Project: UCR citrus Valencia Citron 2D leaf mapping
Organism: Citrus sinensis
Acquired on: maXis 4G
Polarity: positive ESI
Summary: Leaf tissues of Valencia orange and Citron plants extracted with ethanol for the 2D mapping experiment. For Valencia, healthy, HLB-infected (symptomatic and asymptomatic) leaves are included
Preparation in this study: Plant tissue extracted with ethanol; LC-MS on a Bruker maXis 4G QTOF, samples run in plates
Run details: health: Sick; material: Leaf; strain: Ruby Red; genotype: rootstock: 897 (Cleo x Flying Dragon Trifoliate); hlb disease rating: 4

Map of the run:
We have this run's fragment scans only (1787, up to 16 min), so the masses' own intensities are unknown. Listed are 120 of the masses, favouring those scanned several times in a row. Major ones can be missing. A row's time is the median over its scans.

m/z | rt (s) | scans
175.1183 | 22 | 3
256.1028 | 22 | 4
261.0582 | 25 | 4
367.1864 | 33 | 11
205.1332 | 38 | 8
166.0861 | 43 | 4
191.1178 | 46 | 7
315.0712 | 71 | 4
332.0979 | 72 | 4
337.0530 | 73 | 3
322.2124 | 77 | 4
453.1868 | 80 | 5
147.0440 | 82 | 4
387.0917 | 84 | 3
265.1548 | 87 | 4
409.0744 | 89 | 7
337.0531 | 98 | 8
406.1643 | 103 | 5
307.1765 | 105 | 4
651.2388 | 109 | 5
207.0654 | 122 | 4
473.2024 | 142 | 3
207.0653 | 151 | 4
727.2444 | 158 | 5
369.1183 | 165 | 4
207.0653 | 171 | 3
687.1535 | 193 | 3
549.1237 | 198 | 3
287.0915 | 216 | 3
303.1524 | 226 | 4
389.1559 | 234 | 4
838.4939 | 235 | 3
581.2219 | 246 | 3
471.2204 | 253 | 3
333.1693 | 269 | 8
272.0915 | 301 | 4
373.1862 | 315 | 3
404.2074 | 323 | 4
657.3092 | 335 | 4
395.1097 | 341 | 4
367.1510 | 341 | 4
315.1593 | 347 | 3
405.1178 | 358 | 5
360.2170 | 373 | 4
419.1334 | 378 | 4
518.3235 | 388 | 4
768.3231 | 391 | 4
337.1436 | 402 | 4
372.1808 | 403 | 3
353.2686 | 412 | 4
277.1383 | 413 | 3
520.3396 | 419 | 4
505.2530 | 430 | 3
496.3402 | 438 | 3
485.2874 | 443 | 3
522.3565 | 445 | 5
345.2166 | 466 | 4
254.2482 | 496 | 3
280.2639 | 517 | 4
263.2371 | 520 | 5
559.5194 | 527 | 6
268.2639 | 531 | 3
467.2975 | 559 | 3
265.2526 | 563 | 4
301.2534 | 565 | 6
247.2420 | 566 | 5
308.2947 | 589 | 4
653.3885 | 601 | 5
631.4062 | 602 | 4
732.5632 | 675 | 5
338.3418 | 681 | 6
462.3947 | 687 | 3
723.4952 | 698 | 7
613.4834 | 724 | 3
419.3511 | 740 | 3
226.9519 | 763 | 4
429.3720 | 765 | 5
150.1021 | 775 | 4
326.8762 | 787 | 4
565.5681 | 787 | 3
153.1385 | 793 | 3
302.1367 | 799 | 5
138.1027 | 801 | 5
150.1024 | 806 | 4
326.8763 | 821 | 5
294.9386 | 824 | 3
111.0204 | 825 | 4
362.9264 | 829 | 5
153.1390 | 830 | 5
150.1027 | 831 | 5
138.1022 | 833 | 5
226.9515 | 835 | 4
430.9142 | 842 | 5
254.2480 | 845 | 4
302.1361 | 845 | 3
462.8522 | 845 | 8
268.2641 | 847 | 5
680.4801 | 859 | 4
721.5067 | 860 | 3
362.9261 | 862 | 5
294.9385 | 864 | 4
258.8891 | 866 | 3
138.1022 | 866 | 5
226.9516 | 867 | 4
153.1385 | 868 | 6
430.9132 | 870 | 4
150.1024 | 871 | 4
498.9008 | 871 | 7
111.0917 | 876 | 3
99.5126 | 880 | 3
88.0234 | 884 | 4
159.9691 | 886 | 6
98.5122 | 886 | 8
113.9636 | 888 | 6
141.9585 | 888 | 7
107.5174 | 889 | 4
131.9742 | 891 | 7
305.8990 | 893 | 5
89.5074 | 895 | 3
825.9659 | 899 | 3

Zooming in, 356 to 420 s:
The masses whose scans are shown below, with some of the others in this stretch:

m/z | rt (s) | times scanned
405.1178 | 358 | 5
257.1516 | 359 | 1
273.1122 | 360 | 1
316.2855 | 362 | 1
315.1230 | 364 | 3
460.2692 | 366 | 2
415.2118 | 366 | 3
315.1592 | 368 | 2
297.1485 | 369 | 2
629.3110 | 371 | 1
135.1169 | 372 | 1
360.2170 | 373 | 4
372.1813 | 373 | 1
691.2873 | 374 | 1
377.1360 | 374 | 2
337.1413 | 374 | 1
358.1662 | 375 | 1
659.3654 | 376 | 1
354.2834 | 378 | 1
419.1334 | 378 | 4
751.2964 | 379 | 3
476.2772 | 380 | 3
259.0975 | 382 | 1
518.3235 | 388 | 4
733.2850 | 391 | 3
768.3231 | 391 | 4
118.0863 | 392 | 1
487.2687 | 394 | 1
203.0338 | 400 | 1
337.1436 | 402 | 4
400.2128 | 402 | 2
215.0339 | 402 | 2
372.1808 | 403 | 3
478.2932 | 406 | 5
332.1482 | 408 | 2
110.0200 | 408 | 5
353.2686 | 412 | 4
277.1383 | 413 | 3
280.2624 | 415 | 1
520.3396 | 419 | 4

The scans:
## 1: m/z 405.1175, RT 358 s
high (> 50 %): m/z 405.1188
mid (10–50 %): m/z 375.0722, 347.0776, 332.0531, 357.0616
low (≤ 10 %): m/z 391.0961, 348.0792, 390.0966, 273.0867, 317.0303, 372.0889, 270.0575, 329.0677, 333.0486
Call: Likely formula C20H20O9 ([M+H]+, ion C20H21O9+). (p = 0.80).
Peak assignments: 405.1188 C20H21O9+ (precursor); 375.0722 C18H15O9+ (loss of C2H6); 357.0616 C18H13O8+; 347.0776 C17H15O8+ (loss of C3H6O); 332.0531 C16H12O8+•; 317.0303 C15H9O8+ (loss of C5H12O)
Possible structures for C20H20O9 [M+H]+ (probability): 14% 5,4'-Dihydroxy-3,6,7,8,3'-pentamethoxyflavone, COc1cc(-c2oc3c(OC)c(OC)c(OC)c(O)c3c(=O)c2OC)ccc1O; 11% 5,3'-dihydroxy-3,6,7,8,4'-pentamethoxyflavone, COc1ccc(-c2oc3c(OC)c(OC)c(OC)c(O)c3c(=O)c2OC)cc1O; 10% COc1cc(-c2oc3c(OC)c(OC)c(O)c(OC)c3c(=O)c2OC)ccc1O; 7% COc1ccc(-c2oc3c(OC)c(OC)c(O)c(O)c3c(=O)c2OC)cc1OC; 4% COc1cc(-c2oc3cc(OC)c(OC)c(OC)c3c(=O)c2OC)c(O)cc1O; 54% something else

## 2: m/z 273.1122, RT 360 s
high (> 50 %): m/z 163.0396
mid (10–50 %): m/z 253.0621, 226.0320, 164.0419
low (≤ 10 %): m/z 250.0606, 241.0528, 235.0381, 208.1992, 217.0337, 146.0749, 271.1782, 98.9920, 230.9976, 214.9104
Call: Ion formula probably C16H17O4+. (p = 0.80).
Peak assignments: 163.0396 C9H7O3+

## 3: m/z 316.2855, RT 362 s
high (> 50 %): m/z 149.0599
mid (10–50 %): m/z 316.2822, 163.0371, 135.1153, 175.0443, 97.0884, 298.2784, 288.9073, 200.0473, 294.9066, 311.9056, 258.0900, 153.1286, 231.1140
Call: Ion formula probably C18H38NO3+. A better scan would help confirm this.

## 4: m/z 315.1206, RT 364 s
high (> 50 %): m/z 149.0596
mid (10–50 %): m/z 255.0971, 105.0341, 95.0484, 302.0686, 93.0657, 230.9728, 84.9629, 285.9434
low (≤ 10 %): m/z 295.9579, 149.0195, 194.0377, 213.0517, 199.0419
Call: Ion formula probably C16H20NaO5+. (p = 0.61).
Peak assignments: 213.0517 C11H10NaO3+; 149.0596 C9H9O2+; 105.0341 C7H5O+; 95.0484 C6H7O+

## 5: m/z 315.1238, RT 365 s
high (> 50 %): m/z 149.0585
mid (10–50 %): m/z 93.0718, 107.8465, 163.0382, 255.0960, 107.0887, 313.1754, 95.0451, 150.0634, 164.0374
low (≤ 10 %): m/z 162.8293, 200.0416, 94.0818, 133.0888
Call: Ion formula probably C18H19O5+. A better scan would help confirm this.

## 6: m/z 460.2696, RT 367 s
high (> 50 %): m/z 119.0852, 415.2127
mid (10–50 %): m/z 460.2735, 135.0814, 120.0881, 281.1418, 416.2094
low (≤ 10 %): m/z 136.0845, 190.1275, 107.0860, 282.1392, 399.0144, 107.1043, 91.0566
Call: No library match. No formula scored well. Precursor loses C2H7N to 415.2127. Low-mass fragments fit 119.0852 C9H11+, 107.0860 C8H11+.

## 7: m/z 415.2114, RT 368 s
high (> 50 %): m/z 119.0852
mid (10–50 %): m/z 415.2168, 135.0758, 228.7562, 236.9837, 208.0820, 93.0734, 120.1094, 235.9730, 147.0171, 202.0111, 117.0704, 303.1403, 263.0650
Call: Likely formula C24H30O6 ([M+H]+, ion C24H31O6+). Much of the strong signal is not assigned to this ion.

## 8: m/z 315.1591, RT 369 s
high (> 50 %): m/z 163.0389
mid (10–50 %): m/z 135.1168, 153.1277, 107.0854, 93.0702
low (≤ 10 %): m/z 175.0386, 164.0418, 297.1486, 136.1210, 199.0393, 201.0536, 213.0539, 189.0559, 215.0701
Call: Likely formula C19H22O4 ([M+H]+, ion C19H23O4+). (p = 0.75).
Peak assignments: 297.1486 C19H21O3+ (loss of H2O); 213.0539 C13H9O3+; 199.0393 C12H7O3+; 175.0386 C10H7O3+; 163.0389 C9H7O3+; 153.1277 C10H17O+; 135.1168 C10H15+; 107.0854 C8H11+; 93.0702 C7H9+
Possible structures (probability): 13% CC(=CCOc1ccc2ccc(=O)oc2c1)CCC1OC1(C)C as [M+H]+; 12% Marmin, CC(=CCOc1ccc2ccc(=O)oc2c1)CCC(O)C(C)(C)O as [M+H-H2O]+; 6% C=C(C)C(O)CCC(C)=CCOc1ccc2ccc(=O)oc2c1 as [M+H]+; 3% 7-(8-hydroxy-3,7-dimethylocta-2,6-dienoxy)chromen-2-one, CC(=CCCC(C)=CCOc1ccc2ccc(=O)oc2c1)CO as [M+H]+; 66% something else

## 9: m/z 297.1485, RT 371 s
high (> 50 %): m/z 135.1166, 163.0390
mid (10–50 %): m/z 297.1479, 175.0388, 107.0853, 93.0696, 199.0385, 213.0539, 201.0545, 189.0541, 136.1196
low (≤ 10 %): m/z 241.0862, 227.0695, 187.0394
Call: Elutes with scan 8, and the two masses fit one molecule, C19H22O4, as [M+H]+ there and [M+H-H2O]+ here. So this ion is probably C19H21O3+.
Peak assignments: 297.1479 C19H21O3+ (precursor); 241.0862 C15H13O3+ (loss of C4H8); 227.0695 C14H11O3+ (loss of C5H10); 213.0539 C13H9O3+ (loss of C6H12); 201.0545 C12H9O3+ (loss of C7H12); 199.0385 C12H7O3+ (loss of C7H14); 189.0541 C11H9O3+; 187.0394 C11H7O3+; 175.0388 C10H7O3+; 163.0390 C9H7O3+; 135.1166 C10H15+; 107.0853 C8H11+; 93.0696 C7H9+

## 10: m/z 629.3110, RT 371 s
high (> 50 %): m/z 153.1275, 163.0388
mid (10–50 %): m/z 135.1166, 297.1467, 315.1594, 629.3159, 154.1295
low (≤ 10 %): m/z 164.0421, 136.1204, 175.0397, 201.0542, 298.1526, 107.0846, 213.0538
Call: Elutes with scan 8, and the two masses fit one molecule, C19H22O4, as [M+H]+ there and [2M+H]+ here. So this ion is probably C38H45O8+.
Peak assignments: 629.3159 C38H45O8+ (precursor); 315.1594 C19H23O4+; 201.0542 C12H9O3+; 175.0397 C10H7O3+; 163.0388 C9H7O3+; 153.1275 C10H17O+; 135.1166 C10H15+; 107.0846 C8H11+

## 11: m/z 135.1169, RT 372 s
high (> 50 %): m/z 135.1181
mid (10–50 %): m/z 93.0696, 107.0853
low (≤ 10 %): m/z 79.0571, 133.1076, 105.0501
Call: Ion formula C10H15+; adduct and structure open. (p = 1.00).
Peak assignments: 135.1181 C10H15+ (precursor); 107.0853 C8H11+ (loss of C2H4); 93.0696 C7H9+ (loss of C3H6)
Possible structures for C10H16O [M+H-H2O]+ (probability): 6% Pinocarveol, C=C1C(O)CC2CC1C2(C)C; 5% Verbenol, CC1=CC(O)C2CC1C2(C)C; 5% Myrtenol, CC1(C)C2CC=C(CO)C1C2; 84% something else

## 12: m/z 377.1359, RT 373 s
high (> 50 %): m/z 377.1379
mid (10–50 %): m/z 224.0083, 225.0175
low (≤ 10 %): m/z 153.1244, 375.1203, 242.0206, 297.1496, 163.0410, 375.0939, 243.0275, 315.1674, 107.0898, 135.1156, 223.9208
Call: Likely formula C21H22O5 ([M+Na]+, ion C21H22NaO5+).

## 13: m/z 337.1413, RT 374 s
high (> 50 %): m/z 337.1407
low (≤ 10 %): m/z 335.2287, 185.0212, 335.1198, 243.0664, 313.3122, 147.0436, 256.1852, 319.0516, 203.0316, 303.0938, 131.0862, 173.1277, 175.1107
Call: Ion formula probably C19H22NaO4+. A better scan would help confirm this.

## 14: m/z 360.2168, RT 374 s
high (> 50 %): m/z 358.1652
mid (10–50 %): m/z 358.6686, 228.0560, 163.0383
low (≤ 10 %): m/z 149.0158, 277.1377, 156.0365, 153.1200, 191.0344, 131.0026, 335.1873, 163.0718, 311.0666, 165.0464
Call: Ion formula probably C21H30NO4+. Much of the strong signal is not assigned to this ion.

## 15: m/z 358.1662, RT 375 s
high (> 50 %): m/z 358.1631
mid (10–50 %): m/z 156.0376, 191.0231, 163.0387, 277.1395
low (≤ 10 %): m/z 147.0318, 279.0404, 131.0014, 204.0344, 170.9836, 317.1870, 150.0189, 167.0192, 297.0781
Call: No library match. No formula scored well.

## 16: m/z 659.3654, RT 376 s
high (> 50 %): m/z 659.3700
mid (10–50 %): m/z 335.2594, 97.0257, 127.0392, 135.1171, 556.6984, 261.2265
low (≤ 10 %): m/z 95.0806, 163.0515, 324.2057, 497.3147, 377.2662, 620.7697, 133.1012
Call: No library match. No formula scored well. Precursor loses C12H20O10 to 335.2594. Low-mass fragments fit 135.1171 C10H15+, 133.1012 C10H13+, 127.0392 C6H7O3+.

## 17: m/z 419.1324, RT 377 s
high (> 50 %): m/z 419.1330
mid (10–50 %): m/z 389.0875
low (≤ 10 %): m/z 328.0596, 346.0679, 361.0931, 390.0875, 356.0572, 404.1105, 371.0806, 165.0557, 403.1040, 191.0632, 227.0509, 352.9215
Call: Likely formula C21H22O9 ([M+H]+, ion C21H23O9+). A better scan would help confirm this. (p = 0.77).
Peak assignments: 419.1330 C21H23O9+ (precursor); 404.1105 C20H20O9+•; 403.1040 C20H19O9+ (loss of CH4); 389.0875 C19H17O9+ (loss of C2H6); 361.0931 C18H17O8+ (loss of C3H6O); 346.0679 C17H14O8+•; 165.0557 C9H9O3+

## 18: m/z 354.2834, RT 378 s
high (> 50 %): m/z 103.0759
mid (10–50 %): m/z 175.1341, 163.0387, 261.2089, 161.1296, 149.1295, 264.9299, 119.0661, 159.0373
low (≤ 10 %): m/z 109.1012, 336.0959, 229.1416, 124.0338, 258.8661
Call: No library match. No formula scored well. Low-mass fragments fit 109.1012 C8H13+, 103.0759 C5H11O2+.

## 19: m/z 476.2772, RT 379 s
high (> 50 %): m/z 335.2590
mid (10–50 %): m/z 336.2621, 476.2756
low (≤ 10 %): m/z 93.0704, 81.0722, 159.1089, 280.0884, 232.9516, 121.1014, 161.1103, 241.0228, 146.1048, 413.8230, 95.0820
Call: lysophosphatidylethanolamine; LPE 18:3; C23H42NO7P; [M+H]+. Double-bond position and branching are not determined.
Peak assignments: 476.2756 C23H43NO7P+ (precursor); 335.2590 C21H35O3+; 93.0704 C7H9+

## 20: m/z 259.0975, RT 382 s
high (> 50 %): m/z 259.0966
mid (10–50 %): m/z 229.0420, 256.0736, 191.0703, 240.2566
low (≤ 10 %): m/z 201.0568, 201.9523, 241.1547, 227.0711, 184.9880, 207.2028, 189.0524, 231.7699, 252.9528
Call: Ion formula C15H15O4+; adduct and structure open. A better scan would help confirm this.

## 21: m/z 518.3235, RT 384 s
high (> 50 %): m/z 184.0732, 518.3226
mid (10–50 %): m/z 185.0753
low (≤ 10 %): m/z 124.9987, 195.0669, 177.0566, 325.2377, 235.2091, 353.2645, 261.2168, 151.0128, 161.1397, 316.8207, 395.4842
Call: A weak lead: LPC 18:3, C26H48NO7P, [M+H]+. A better scan would help confirm this. (p = 0.53).
Peak assignments: 518.3226 C26H49NO7P+ (precursor); 184.0732 C5H15NO4P+

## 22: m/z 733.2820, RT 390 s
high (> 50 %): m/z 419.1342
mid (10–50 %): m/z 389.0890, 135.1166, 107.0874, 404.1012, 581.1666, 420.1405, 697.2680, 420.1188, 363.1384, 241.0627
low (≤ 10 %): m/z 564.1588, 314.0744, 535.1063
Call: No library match. No formula scored well. Low-mass fragments fit 135.1166 C10H15+.

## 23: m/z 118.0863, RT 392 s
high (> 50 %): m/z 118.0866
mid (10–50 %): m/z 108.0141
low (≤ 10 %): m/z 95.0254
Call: Ion formula probably C5H12NO2+.

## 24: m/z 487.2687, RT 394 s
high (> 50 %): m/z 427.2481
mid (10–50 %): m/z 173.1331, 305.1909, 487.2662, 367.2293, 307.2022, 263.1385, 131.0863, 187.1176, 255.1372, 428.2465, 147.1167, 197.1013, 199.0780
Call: Ion formula probably C28H39O7+.

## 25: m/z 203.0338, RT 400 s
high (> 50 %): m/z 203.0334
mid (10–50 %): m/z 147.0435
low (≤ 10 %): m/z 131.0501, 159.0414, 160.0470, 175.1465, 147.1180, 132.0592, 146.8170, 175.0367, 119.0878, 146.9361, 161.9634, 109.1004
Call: Likely formula C11H6O4 ([M+H]+, ion C11H7O4+). (p = 0.93). Likely class: Coumarins and derivatives. A better scan would help confirm this.
Peak assignments: 203.0334 C11H7O4+ (precursor); 147.0435 C9H7O2+ (loss of C2O2); 131.0501 C9H7O+ (loss of C2O3)
Possible structures for C11H6O4 [M+H]+ (probability): 9% Bergaptol, O=c1ccc2c(O)c3ccoc3cc2o1; 8% Isobergaptol, O=c1ccc2c(O)cc3occc3c2o1; 6% O=c1ccc2cc3c(cc2o1)OC1OC31; 3% Heratomol, O=c1ccc2cc(O)c3occc3c2o1; 74% something else

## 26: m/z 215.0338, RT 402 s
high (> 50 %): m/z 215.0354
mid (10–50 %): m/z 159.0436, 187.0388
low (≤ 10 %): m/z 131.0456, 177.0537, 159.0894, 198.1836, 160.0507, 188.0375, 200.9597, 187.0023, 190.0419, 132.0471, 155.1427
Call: Ion formula probably C12H7O4+. A better scan would help confirm this. (p = 0.79).
Peak assignments: 215.0354 C12H7O4+ (precursor); 187.0388 C11H7O3+ (loss of CO); 159.0436 C10H7O2+ (loss of C2O2)

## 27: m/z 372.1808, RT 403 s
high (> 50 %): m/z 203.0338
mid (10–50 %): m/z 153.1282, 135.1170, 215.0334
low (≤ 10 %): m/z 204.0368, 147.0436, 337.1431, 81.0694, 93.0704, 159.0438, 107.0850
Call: Likely formula C21H22O5 ([M+NH4]+, ion C21H26NO5+). (p = 0.99). Likely class: Coumarins and derivatives.
Peak assignments: 337.1431 C21H21O4+ (loss of H2O + NH3); 215.0334 C12H7O4+; 203.0338 C11H7O4+; 153.1282 C10H17O+; 147.0436 C9H7O2+; 135.1170 C10H15+
Possible structures for C21H22O5 [M+NH4]+ (probability): 17% Epoxybergamottin, CC(=CCOc1c2ccoc2cc2oc(=O)ccc12)CCC1OC1(C)C; 83% something else

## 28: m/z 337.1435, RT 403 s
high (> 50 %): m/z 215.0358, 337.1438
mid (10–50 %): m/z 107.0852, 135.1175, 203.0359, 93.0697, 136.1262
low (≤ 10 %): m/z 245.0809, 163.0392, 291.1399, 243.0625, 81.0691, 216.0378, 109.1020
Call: Appears at about the same time as scan 27, and the two masses fit one molecule, C21H22O5, as [M+NH4]+ there and [M+H-H2O]+ here. The ion is then C21H21O4+.

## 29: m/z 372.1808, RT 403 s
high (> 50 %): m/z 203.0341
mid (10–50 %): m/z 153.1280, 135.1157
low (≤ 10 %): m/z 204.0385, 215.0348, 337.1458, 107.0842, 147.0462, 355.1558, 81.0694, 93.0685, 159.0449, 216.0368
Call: Likely formula C21H22O5 ([M+NH4]+, ion C21H26NO5+). (p = 0.99). Likely class: Coumarins and derivatives.
Peak assignments: 215.0348 C12H7O4+; 203.0341 C11H7O4+; 153.1280 C10H17O+
Possible structures for C21H22O5 [M+NH4]+ (probability): 17% Epoxybergamottin, CC(=CCOc1c2ccoc2cc2oc(=O)ccc12)CCC1OC1(C)C; 83% something else

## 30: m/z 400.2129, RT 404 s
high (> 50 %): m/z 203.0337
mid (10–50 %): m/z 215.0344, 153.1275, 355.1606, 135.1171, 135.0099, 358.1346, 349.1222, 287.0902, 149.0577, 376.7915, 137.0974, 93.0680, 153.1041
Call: Ion formula probably C23H30NO5+. A better scan would help confirm this. (p = 0.68).
Peak assignments: 215.0344 C12H7O4+; 203.0337 C11H7O4+; 153.1275 C10H17O+; 135.1171 C10H15+

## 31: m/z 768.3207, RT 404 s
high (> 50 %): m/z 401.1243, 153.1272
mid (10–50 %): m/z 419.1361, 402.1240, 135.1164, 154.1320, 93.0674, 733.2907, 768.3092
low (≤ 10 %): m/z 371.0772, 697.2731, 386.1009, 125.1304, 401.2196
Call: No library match. No formula scored well. Low-mass fragments fit 153.1272 C10H17O+, 135.1164 C10H15+.

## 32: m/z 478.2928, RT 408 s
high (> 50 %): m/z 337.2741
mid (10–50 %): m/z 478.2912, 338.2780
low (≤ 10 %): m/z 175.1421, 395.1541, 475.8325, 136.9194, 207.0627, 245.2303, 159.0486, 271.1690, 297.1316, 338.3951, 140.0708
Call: Fragments are those of a lysophosphatidylethanolamine. Mass fits LPE 18:2, C23H44NO7P, as [M+H]+.
Peak assignments: 478.2912 C23H45NO7P+ (precursor); 337.2741 C21H37O3+

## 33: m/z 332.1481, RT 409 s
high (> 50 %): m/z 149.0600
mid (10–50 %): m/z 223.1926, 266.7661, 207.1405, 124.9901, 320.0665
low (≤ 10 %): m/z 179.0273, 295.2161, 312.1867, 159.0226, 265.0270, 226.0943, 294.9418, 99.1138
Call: Ion formula probably C18H22NO5+. A better scan would help confirm this. (p = 0.62).
Peak assignments: 149.0600 C9H9O2+

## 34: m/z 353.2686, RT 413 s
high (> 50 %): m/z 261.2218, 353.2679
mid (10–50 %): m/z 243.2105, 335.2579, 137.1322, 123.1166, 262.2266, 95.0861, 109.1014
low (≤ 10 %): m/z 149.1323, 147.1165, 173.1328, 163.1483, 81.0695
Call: Ion formula C21H37O4+; adduct and structure open. (p = 1.00). Likely class: Fatty Acyls.
Peak assignments: 353.2679 C21H37O4+ (precursor); 335.2579 C21H35O3+ (loss of H2O); 261.2218 C18H29O+ (loss of C3H8O3); 243.2105 C18H27+; 173.1328 C13H17+; 163.1483 C12H19+; 149.1323 C11H17+; 147.1165 C11H15+; 137.1322 C10H17+; 123.1166 C9H15+; 109.1014 C8H13+; 95.0861 C7H11+; 81.0695 C6H9+

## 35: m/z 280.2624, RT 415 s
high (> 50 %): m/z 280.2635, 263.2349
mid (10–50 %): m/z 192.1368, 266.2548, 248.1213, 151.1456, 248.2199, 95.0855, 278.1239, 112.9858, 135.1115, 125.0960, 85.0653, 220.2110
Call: Ion formula probably C18H34NO+. A better scan would help confirm this. Much of the strong signal is not assigned to this ion.

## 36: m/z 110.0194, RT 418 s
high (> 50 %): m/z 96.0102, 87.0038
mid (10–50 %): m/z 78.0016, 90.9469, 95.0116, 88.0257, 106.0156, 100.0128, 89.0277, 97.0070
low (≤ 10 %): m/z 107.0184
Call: Reads as inorganic or metal-containing ion. A better scan would help confirm this. (p = 0.79)

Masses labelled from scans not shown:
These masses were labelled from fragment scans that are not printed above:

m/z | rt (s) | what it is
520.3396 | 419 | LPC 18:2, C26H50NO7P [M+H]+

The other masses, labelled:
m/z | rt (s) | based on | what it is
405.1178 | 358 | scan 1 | probably C20H20O9 [M+H]+
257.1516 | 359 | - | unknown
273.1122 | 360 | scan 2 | tentatively C16H17O4+
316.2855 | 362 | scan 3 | tentatively C18H38NO3+
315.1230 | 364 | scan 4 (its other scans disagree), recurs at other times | tentatively C16H20NaO5+ (perhaps background, or a peak's tail)
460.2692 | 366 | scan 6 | unknown
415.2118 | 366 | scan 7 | probably C24H30O6 [M+H]+ (the spectrum may be mixed)
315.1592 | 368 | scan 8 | probably C19H22O4 [M+H]+
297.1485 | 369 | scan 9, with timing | probably [M+H-H2O]+ of the molecule that gives 315.1592 (C19H22O4)
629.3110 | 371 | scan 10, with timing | probably [2M+H]+ of the molecule that gives 315.1592 (C19H22O4)
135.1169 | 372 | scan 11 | C10H15+
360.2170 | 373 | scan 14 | tentatively C21H30NO4+ (the spectrum may be mixed)
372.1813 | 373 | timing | probably [M+NH4]+ of the molecule that gives 377.1360 (C21H22O5)
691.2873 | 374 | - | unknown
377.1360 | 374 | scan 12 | probably C21H22O5 [M+Na]+
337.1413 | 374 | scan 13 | tentatively C19H22NaO4+
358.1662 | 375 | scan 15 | unknown
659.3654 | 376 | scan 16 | unknown
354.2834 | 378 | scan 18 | unknown
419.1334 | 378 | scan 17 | probably C21H22O9 [M+H]+
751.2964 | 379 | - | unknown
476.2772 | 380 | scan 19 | LPE 18:3, C23H42NO7P [M+H]+
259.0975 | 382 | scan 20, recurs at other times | probably C15H15O4+ (perhaps background, or a peak's tail)
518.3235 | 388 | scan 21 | tentatively LPC 18:3, C26H48NO7P [M+H]+
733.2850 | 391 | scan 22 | unknown
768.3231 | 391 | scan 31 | unknown
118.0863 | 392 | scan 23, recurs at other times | tentatively C5H12NO2+ (perhaps background, or a peak's tail)
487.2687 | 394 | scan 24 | tentatively C28H39O7+
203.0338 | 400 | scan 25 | probably C11H6O4 [M+H]+
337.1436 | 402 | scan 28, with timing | probably [M+H-H2O]+ of the molecule that gives 372.1808 (C21H22O5)
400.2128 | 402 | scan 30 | tentatively C23H30NO5+
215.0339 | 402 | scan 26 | tentatively C12H7O4+
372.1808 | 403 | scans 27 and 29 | probably C21H22O5 [M+NH4]+
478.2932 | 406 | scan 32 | LPE 18:2, C23H44NO7P [M+H]+
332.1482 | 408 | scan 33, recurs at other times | tentatively C18H22NO5+ (perhaps background, or a peak's tail)
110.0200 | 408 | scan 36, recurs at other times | probably an inorganic or metal-containing ion (perhaps background, or a peak's tail)
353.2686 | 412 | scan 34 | C21H37O4+
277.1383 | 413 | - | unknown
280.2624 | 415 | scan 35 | tentatively C18H34NO+ (the spectrum may be mixed)

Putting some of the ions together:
- At 368 s, 3 masses probably come from one molecule, C19H22O4: 315.1592 [M+H]+, 297.1485 [M+H-H2O]+ and 629.3110 [2M+H]+.
- At 374 s, 2 masses probably come from one molecule, C21H22O5: 377.1360 [M+Na]+ and 372.1813 [M+NH4]+.
- At 403 s, 2 masses probably come from one molecule, C21H22O5: 372.1808 [M+NH4]+ and 337.1436 [M+H-H2O]+.